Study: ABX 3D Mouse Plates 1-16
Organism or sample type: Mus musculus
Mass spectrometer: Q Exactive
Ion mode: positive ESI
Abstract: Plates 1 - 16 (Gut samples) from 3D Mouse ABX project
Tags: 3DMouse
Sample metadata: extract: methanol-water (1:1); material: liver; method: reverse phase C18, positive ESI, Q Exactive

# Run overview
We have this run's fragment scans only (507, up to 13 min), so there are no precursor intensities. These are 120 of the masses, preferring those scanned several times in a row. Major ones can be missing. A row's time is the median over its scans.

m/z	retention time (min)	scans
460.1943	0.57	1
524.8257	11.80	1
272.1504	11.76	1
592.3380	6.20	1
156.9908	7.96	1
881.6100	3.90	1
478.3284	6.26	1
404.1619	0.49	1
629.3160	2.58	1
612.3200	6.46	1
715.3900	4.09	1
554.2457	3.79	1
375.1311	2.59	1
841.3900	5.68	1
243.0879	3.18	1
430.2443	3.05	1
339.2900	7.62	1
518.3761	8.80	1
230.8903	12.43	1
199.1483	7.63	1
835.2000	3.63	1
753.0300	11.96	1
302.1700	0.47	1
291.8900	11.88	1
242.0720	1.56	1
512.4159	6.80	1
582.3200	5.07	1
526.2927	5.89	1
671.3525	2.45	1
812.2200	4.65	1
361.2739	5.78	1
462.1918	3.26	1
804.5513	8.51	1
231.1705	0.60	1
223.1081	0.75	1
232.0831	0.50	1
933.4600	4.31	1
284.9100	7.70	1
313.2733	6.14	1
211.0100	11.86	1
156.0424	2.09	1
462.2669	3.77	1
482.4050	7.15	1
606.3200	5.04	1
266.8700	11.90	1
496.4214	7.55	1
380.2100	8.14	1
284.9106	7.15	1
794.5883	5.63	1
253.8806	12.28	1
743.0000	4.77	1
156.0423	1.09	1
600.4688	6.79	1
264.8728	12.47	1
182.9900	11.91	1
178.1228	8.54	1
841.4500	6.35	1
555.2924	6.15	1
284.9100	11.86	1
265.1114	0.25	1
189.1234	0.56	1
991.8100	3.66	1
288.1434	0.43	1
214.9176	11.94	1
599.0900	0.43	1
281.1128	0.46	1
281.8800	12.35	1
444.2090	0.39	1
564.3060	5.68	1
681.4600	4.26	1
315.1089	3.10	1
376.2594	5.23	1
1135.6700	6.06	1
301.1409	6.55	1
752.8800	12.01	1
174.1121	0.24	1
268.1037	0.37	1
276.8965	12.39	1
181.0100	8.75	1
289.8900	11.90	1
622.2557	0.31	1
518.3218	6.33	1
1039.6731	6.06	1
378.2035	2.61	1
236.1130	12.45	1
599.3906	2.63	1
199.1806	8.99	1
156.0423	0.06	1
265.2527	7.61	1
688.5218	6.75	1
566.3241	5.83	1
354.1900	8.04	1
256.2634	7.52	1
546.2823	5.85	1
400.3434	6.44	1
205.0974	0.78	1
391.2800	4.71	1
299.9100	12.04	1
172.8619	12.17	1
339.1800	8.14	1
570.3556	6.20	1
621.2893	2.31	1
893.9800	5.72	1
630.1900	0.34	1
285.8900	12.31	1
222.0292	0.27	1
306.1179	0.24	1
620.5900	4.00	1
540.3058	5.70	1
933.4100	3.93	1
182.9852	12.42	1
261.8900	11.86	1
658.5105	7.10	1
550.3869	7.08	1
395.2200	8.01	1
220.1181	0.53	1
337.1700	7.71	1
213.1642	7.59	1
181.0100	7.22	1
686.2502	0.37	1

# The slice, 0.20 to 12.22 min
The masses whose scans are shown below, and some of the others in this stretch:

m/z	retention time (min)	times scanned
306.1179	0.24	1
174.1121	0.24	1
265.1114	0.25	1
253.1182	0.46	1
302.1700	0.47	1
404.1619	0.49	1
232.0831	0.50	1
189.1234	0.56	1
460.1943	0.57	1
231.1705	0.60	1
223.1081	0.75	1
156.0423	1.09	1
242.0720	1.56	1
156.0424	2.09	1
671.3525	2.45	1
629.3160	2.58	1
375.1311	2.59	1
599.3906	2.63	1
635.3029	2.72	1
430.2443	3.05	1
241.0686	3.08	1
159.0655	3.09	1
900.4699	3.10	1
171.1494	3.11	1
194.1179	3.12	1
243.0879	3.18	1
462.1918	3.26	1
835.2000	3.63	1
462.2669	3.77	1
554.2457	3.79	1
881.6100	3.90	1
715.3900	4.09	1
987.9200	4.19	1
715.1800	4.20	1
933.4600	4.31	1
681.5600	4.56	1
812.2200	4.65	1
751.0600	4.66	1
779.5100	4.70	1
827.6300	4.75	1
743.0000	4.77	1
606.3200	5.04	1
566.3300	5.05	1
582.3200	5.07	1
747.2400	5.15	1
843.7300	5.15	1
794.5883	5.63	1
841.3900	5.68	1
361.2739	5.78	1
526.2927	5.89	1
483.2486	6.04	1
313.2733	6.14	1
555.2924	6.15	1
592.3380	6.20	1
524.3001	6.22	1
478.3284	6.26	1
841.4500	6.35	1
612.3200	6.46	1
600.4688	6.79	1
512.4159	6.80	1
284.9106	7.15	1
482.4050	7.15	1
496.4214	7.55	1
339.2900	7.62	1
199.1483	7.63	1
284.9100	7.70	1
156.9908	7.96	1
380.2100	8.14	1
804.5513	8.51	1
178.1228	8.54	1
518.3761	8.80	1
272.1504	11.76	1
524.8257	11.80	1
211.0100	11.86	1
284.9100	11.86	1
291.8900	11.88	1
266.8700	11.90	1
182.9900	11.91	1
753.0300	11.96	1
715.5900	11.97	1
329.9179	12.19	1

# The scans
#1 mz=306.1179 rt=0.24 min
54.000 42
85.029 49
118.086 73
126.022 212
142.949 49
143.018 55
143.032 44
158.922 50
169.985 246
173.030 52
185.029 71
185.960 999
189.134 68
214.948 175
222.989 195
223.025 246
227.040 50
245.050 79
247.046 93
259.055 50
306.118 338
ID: Composition C11H17N5NaO4+; not identified further. This ion alone may not settle the call. Much of the strong signal is not assigned to this ion.

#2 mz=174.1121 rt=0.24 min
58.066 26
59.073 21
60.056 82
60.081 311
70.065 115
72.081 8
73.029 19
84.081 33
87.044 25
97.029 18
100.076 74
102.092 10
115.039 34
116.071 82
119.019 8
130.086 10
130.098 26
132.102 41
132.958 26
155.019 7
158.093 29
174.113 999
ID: Composition C8H16NO3+; not identified further. (p = 0.99).
Assigned peaks:
  174.113 = precursor
  132.102 = C6H14NO2+ loss of C2H2O
  116.071 = C5H10NO2+ loss of C3H6O
  115.039 = C5H7O3+ loss of C3H9N
  100.076 = C5H10NO+ loss of C3H6O2
  97.029 = C5H5O2+
  87.044 = C4H7O2+ loss of C4H9NO
  84.081 = C5H10N+ loss of C3H6O3
  73.029 = C3H5O2+
  70.065 = C4H8N+
  60.081 = C3H10N+
  58.066 = C3H8N+
Ranked candidates for C8H16NO3 [M]+:
  CC(=O)CC(C(=O)O)[N+](C)(C)C (in silico), p=0.08
  CC(=O)C(=O)C(O)C[N+](C)(C)C (in silico), p=0.08
  none of these, p=0.84

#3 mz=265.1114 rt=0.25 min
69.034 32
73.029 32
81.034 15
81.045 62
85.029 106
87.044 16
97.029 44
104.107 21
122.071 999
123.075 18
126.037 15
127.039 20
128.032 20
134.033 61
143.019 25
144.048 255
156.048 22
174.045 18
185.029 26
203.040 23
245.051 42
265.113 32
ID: Composition C12H17N4OS+; not identified further. (p = 1.00). Likely class: Diazines.
Assigned peaks:
  265.113 = precursor
  144.048 = C6H10NOS+
  122.071 = C6H8N3+
  81.045 = C4H5N2+

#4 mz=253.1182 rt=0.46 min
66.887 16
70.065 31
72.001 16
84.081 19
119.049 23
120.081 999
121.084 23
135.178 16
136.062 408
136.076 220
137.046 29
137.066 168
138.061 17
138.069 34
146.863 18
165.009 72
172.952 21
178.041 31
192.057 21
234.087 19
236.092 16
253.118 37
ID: Likely formula C12H16N2O4 ([M+H]+, ion C12H17N2O4+). (p = 0.97). Likely class: Carboxylic acids and derivatives.
Assigned peaks:
  253.118 = precursor
  136.076 = C8H10NO+
  120.081 = C8H10N+
Ranked candidates for C12H16N2O4 [M+H]+:
  H-Phe-Ser-OH, NC(Cc1ccccc1)C(=O)NC(CO)C(=O)O, p=0.38
  none of these, p=0.62

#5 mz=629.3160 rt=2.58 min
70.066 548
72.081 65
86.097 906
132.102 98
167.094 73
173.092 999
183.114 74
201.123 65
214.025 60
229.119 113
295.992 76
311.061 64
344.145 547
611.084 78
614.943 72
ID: Likely formula C27H44N6O11 ([M+H]+, ion C27H45N6O11+). (p = 0.74).
Assigned peaks:
  229.119 = C10H17N2O4+
  201.123 = C9H17N2O3+
  183.114 = C9H15N2O2+
  173.092 = C7H13N2O3+
  132.102 = C6H14NO2+
  86.097 = C5H12N+
  72.081 = C4H10N+
  70.066 = C4H8N+

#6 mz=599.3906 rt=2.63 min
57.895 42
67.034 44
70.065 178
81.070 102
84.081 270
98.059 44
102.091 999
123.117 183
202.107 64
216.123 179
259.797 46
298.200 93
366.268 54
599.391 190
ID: By mass alone: 123.117 C9H15+, 102.091 C5H12NO+, 84.081 C5H10N+, 81.070 C6H9+, 70.065 C4H8N+. Formula: undetermined. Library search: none.

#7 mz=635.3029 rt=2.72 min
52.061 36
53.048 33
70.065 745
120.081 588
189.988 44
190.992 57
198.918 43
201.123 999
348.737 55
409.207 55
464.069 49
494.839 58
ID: By mass alone: 120.081 C8H10N+, 70.065 C4H8N+. Formula: undetermined. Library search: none.

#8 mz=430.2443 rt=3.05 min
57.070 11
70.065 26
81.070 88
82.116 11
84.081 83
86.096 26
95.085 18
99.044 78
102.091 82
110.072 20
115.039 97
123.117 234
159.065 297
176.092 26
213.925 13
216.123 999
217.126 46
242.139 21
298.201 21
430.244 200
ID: [M+H]+ of C21H35NO8, probably COC(=O)CCC(=O)OCCN1C(C)(C)CC(OC(=O)CCC(=O)OC)CC1(C)C. (p = 0.78). Likely class: Carboxylic acids and derivatives.
Assigned peaks:
  430.244 = precursor
  216.123 = C10H18NO4+
  159.065 = C7H11O4+ (*CCOC(=O)CCC(=O)OC)
  123.117 = C9H15+
  115.039 = C5H7O3+ (*C(=O)CCC(=O)OC)
  102.091 = C5H12NO+
  99.044 = C5H7O2+
  84.081 = C5H10N+ tetrahydropyridinium (piperidine type)
  81.070 = C6H9+
Ranked candidates for C21H35NO8 [M+H]+:
  COC(=O)CCC(=O)OCCN1C(C)(C)CC(OC(=O)CCC(=O)OC)CC1(C)C, p=0.78
  none of these, p=0.22

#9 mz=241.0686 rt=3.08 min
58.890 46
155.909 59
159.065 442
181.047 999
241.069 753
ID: [M+Na]+ of C9H14O6; best candidate, uncertain: triacetin, CC(=O)OCC(COC(C)=O)OC(C)=O. (p = 0.58).
Assigned peaks:
  241.069 = precursor
  181.047 = C7H10NaO4+ loss of C2H4O2
  159.065 = C7H11O4+ loss of C2H3NaO2
Ranked candidates for C9H14O6 [M+Na]+:
  triacetin, CC(=O)OCC(COC(C)=O)OC(C)=O, p=0.58
  dimethyl 3-acetyloxypentanedioate, COC(=O)CC(CC(=O)OC)OC(C)=O, p=0.04
  none of these, p=0.38

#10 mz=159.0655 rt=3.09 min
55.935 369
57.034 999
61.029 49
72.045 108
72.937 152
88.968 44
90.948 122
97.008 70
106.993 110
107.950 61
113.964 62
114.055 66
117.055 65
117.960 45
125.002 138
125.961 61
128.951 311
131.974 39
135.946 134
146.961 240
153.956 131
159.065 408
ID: Tentative composition C7H11O4+. May be an in-source fragment.

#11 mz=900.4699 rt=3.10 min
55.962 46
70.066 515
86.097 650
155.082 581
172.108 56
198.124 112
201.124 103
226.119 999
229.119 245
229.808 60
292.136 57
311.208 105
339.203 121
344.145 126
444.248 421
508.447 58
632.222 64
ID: By mass alone: 172.108 C7H14N3O2+, 155.082 C7H11N2O2+, 86.097 C5H12N+, 70.066 C4H8N+. Formula: undetermined. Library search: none.

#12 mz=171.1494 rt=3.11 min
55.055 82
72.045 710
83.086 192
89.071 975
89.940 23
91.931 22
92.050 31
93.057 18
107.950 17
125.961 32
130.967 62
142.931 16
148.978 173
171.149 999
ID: Likely formula C9H18N2O ([M+H]+, ion C9H19N2O+). (p = 0.90).
Assigned peaks:
  171.149 = precursor
  89.071 = C3H9N2O+ loss of C6H10
  83.086 = C6H11+ loss of C3H8N2O
  72.045 = C3H6NO+ loss of C6H13N
  55.055 = C4H7+
Ranked candidates for C9H18N2O [M+H]+:
  3-Cyclohexyl-1,1-dimethylurea, CN(C)C(=O)NC1CCCCC1, p=0.28
  none of these, p=0.72

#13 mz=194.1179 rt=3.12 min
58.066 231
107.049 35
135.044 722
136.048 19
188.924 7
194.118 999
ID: [M]+ of C11H16NO2; best candidate, uncertain: (4-carboxyphenyl)methyl-trimethylazanium, C[N+](C)(C)Cc1ccc(C(=O)O)cc1. (p = 0.58).
Assigned peaks:
  194.118 = precursor
  135.044 = C8H7O2+ loss of C3H9N
  107.049 = C7H7O+ loss of C4H9NO
  58.066 = C3H8N+
Ranked candidates for C11H16NO2 [M]+:
  (4-carboxyphenyl)methyl-trimethylazanium, C[N+](C)(C)Cc1ccc(C(=O)O)cc1, p=0.58
  (3-carboxyphenyl)methyl-trimethylazanium, C[N+](C)(C)Cc1cccc(C(=O)O)c1, p=0.06
  none of these, p=0.36

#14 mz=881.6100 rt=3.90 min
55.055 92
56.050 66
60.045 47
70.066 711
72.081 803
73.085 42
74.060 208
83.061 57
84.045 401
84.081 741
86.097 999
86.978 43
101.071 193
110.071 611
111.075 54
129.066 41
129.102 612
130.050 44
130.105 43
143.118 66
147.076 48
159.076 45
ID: By mass alone: 143.118 C7H15N2O+, 110.071 C5H8N3+, 101.071 C4H9N2O+, 86.097 C5H12N+, 84.081 C5H10N+, 84.045 C4H6NO+, 83.061 C4H7N2+, 74.060 C3H8NO+, 72.081 C4H10N+, 70.066 C4H8N+, 56.050 C3H6N+, 55.055 C4H7+. Formula: undetermined. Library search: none.

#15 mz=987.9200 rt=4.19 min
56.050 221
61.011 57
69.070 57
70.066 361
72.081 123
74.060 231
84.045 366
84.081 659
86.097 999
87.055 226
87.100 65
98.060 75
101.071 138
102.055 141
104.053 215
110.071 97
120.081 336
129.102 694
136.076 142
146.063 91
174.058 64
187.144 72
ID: By mass alone: 136.076 C8H10NO+, 129.102 C6H13N2O+, 120.081 C8H10N+, 110.071 C5H8N3+, 102.055 C4H8NO2+, 101.071 C4H9N2O+, 87.055 C3H7N2O+, 86.097 C5H12N+, 84.081 C5H10N+, 84.045 C4H6NO+, 74.060 C3H8NO+, 72.081 C4H10N+, 70.066 C4H8N+, 69.070 C5H9+, 56.050 C3H6N+. Formula: undetermined. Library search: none.

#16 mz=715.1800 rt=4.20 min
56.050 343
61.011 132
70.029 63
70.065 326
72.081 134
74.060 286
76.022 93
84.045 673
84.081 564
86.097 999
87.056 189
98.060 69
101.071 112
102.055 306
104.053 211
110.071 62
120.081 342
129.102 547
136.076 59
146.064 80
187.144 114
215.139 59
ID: Formula only (level 4): C25H38N4O16S2, [M+H]+.
Assigned peaks:
  215.139 = C10H19N2O3+
  187.144 = C9H19N2O2+
  146.064 = C6H12NOS+
  136.076 = C8H10NO+
  129.102 = C6H13N2O+
  120.081 = C8H10N+
  110.071 = C5H8N3+
  104.053 = C4H10NS+
  102.055 = C4H8NO2+
  101.071 = C4H9N2O+
  98.060 = C5H8NO+
  87.056 = C3H7N2O+
  86.097 = C5H12N+
  84.081 = C5H10N+
  84.045 = C4H6NO+
  76.022 = C2H6NS+
  74.060 = C3H8NO+
  72.081 = C4H10N+
  70.065 = C4H8N+
  70.029 = C3H4NO+
  61.011 = C2H5S+
  56.050 = C3H6N+

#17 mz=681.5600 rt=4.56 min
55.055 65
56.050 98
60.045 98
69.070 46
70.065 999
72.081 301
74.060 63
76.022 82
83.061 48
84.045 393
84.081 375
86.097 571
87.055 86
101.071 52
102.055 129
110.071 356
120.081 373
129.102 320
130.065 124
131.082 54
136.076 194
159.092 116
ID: By mass alone: 159.092 C10H11N2+, 136.076 C8H10NO+, 131.082 C5H11N2O2+, 130.065 C9H8N+, 129.102 C6H13N2O+, 120.081 C8H10N+, 110.071 C5H8N3+, 102.055 C4H8NO2+, 101.071 C4H9N2O+, 87.055 C3H7N2O+, 86.097 C5H12N+, 84.081 C5H10N+, 84.045 C4H6NO+, 74.060 C3H8NO+, 72.081 C4H10N+, 70.065 C4H8N+, 60.045 C2H6NO+, 56.050 C3H6N+, 55.055 C4H7+. Formula: undetermined. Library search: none.

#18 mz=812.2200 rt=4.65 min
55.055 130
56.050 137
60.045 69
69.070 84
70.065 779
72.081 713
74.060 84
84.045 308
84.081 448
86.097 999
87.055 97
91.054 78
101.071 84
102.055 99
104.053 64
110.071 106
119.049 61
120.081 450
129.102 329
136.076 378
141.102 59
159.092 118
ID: By mass alone: 159.092 C10H11N2+, 136.076 C8H10NO+, 129.102 C6H13N2O+, 120.081 C8H10N+, 110.071 C5H8N3+, 102.055 C4H8NO2+, 101.071 C4H9N2O+, 91.054 C7H7+, 87.055 C3H7N2O+, 86.097 C5H12N+, 84.081 C5H10N+, 84.045 C4H6NO+, 74.060 C3H8NO+, 72.081 C4H10N+, 70.065 C4H8N+, 69.070 C5H9+, 60.045 C2H6NO+, 56.050 C3H6N+, 55.055 C4H7+. Formula: undetermined. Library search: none.

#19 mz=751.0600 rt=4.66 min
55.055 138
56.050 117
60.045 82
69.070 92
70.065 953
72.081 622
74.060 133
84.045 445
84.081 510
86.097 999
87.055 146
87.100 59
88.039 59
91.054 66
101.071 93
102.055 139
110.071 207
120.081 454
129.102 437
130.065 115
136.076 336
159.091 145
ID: By mass alone: 159.091 C10H11N2+, 136.076 C8H10NO+, 130.065 C9H8N+, 129.102 C6H13N2O+, 120.081 C8H10N+, 110.071 C5H8N3+, 102.055 C4H8NO2+, 101.071 C4H9N2O+, 91.054 C7H7+, 88.039 C3H6NO2+, 87.055 C3H7N2O+, 86.097 C5H12N+, 84.081 C5H10N+, 84.045 C4H6NO+, 74.060 C3H8NO+, 72.081 C4H10N+, 70.065 C4H8N+, 69.070 C5H9+, 60.045 C2H6NO+, 56.050 C3H6N+, 55.055 C4H7+. Formula: undetermined. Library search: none.

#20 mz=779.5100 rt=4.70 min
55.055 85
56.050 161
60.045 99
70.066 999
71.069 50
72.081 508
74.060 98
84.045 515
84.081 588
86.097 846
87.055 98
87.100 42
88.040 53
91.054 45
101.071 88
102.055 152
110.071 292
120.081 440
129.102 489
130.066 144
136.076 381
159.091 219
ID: By mass alone: 159.091 C10H11N2+, 136.076 C8H10NO+, 130.066 C9H8N+, 129.102 C6H13N2O+, 120.081 C8H10N+, 110.071 C5H8N3+, 102.055 C4H8NO2+, 101.071 C4H9N2O+, 88.040 C3H6NO2+, 87.055 C3H7N2O+, 86.097 C5H12N+, 84.081 C5H10N+, 84.045 C4H6NO+, 74.060 C3H8NO+, 72.081 C4H10N+, 70.066 C4H8N+, 60.045 C2H6NO+, 56.050 C3H6N+, 55.055 C4H7+. Formula: undetermined. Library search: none.

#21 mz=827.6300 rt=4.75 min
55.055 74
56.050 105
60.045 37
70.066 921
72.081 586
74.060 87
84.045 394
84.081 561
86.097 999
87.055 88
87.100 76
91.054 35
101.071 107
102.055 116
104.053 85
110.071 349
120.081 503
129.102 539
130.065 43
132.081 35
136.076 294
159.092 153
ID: By mass alone: 159.092 C10H11N2+, 136.076 C8H10NO+, 129.102 C6H13N2O+, 120.081 C8H10N+, 110.071 C5H8N3+, 102.055 C4H8NO2+, 101.071 C4H9N2O+, 87.055 C3H7N2O+, 86.097 C5H12N+, 84.081 C5H10N+, 84.045 C4H6NO+, 74.060 C3H8NO+, 72.081 C4H10N+, 70.066 C4H8N+, 56.050 C3H6N+, 55.055 C4H7+. Formula: undetermined. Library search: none.

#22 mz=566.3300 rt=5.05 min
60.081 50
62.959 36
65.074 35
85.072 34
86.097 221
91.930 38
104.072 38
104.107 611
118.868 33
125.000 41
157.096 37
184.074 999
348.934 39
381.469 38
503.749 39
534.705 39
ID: By mass alone: 104.107 C5H14NO+, 86.097 C5H12N+, 60.081 C3H10N+. Tentative formulas, best first: C28H49NNaO9+ 0.09. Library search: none.

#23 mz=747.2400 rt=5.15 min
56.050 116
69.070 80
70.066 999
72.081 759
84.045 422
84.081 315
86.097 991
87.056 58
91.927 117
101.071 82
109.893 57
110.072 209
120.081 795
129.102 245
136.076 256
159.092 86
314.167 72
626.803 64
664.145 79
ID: By mass alone: 159.092 C10H11N2+, 136.076 C8H10NO+, 120.081 C8H10N+, 101.071 C4H9N2O+, 87.056 C3H7N2O+, 86.097 C5H12N+, 84.081 C5H10N+, 84.045 C4H6NO+, 72.081 C4H10N+, 70.066 C4H8N+, 69.070 C5H9+, 56.050 C3H6N+. Tentative formulas, best first: C38H39N2O14+ 0.10. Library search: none.

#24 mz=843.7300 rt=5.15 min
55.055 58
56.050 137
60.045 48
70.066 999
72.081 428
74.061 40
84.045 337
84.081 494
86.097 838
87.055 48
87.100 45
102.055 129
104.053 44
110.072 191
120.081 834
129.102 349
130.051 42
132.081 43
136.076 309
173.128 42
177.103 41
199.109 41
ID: By mass alone: 136.076 C8H10NO+, 129.102 C6H13N2O+, 120.081 C8H10N+, 102.055 C4H8NO2+, 86.097 C5H12N+, 84.081 C5H10N+, 84.045 C4H6NO+, 72.081 C4H10N+, 70.066 C4H8N+, 56.050 C3H6N+, 55.055 C4H7+. Formula: undetermined. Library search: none.

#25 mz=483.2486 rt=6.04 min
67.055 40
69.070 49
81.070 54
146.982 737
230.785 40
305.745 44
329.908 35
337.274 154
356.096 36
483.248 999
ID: Composition C23H41NaO7P+; not identified further. This ion alone may not settle the call. (p = 0.93).
Assigned peaks:
  483.248 = precursor
  337.274 = C21H37O3+
  146.982 = C2H5NaO4P+
  81.070 = C6H9+
  69.070 = C5H9+
  67.055 = C5H7+

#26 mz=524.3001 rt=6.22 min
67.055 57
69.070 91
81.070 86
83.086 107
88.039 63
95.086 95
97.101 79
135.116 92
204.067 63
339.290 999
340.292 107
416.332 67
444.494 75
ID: Composition C24H47NO9P+; not identified further. (p = 0.99). Likely class: Glycerophospholipids.
Assigned peaks:
  339.290 = C21H39O3+
  135.116 = C10H15+
  97.101 = C7H13+
  95.086 = C7H11+
  88.039 = C3H6NO2+
  83.086 = C6H11+
  81.070 = C6H9+
  69.070 = C5H9+
  67.055 = C5H7+

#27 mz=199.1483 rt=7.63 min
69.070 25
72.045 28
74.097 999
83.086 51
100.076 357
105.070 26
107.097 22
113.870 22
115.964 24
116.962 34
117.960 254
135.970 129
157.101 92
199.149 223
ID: Composition C15H19+; not identified further. This scan alone may not settle the call. Much of the strong signal is not assigned to this ion.

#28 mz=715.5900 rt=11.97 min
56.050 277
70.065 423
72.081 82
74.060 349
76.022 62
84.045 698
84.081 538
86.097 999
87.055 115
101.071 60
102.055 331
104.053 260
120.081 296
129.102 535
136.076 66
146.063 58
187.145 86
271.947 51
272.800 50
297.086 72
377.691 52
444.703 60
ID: By mass alone: 129.102 C6H13N2O+, 120.081 C8H10N+, 102.055 C4H8NO2+, 101.071 C4H9N2O+, 87.055 C3H7N2O+, 86.097 C5H12N+, 84.081 C5H10N+, 84.045 C4H6NO+, 74.060 C3H8NO+, 72.081 C4H10N+, 70.065 C4H8N+, 56.050 C3H6N+. Formula: undetermined. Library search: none.

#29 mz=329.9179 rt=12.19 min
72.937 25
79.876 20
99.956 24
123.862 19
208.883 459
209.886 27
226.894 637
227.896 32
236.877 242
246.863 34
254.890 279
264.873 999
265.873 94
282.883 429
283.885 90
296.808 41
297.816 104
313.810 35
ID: Reads as inorganic or metal-containing ion. (p = 0.80)

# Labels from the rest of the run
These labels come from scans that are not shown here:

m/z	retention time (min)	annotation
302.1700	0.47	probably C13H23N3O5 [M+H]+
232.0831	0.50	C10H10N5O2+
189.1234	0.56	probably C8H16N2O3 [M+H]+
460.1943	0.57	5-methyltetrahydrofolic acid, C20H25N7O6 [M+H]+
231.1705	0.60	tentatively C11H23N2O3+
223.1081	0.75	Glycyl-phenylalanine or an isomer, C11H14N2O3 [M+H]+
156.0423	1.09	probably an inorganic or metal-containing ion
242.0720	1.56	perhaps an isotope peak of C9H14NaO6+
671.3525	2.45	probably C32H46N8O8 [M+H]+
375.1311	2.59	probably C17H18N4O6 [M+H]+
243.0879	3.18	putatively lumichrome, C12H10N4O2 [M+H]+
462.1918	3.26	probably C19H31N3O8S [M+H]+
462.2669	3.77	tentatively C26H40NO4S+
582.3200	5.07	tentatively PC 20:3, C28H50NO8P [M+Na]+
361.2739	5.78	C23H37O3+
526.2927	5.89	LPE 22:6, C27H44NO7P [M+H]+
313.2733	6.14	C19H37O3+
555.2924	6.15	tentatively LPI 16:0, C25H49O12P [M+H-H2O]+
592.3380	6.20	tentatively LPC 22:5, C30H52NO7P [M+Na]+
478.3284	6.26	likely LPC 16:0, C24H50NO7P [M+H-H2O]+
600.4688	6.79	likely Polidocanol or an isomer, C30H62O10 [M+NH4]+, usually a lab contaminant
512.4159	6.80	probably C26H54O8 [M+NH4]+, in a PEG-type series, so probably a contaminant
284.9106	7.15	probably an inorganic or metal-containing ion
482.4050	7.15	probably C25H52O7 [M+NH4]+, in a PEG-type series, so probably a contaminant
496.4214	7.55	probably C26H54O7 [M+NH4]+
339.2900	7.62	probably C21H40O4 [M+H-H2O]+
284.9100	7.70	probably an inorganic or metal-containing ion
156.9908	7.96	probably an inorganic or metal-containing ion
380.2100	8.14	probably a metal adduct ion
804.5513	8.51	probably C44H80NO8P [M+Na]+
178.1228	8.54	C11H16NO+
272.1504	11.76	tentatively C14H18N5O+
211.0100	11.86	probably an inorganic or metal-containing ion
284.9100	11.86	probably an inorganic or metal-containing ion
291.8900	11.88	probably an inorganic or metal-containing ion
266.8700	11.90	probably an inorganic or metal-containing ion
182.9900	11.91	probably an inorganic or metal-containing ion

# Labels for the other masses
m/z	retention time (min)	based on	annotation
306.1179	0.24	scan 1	probably C11H17N5NaO4+ (the spectrum may be mixed)
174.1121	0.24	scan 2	C8H16NO3+
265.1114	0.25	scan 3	C12H17N4OS+
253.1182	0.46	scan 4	probably C12H16N2O4 [M+H]+
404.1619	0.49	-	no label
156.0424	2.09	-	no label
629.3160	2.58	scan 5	probably C27H44N6O11 [M+H]+
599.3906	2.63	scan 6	no label
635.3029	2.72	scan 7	no label
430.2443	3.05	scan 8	likely COC(=O)CCC(=O)OCCN1C(C)(C)CC(OC(=O)CCC(=O)OC)CC1(C)C, C21H35NO8 [M+H]+, usually a lab contaminant
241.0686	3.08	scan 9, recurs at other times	tentatively triacetin, C9H14O6 [M+Na]+ (perhaps background, or a peak's tail)
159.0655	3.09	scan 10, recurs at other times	tentatively C7H11O4+ (perhaps background, or a peak's tail)
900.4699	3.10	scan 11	no label
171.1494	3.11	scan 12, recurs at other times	probably C9H18N2O [M+H]+ (perhaps background, or a peak's tail)
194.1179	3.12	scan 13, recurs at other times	tentatively (4-carboxyphenyl)methyl-trimethylazanium, C11H16NO2 [M]+, usually a lab contaminant (perhaps background, or a peak's tail)
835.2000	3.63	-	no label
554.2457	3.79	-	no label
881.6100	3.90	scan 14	no label
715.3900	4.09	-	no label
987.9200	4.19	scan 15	no label
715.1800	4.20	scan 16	probably C25H38N4O16S2 [M+H]+
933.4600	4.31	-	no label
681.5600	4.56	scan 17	no label
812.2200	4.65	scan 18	no label
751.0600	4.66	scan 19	no label
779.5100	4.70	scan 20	no label
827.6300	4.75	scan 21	no label
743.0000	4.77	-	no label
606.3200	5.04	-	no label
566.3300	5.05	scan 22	no label
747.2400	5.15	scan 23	no label
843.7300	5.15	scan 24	no label
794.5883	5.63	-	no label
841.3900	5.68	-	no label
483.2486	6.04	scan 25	probably C23H41NaO7P+
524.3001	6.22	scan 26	C24H47NO9P+
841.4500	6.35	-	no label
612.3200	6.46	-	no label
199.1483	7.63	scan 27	probably C15H19+ (the spectrum may be mixed)
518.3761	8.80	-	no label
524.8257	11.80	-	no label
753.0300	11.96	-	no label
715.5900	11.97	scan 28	no label
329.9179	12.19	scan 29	probably an inorganic or metal-containing ion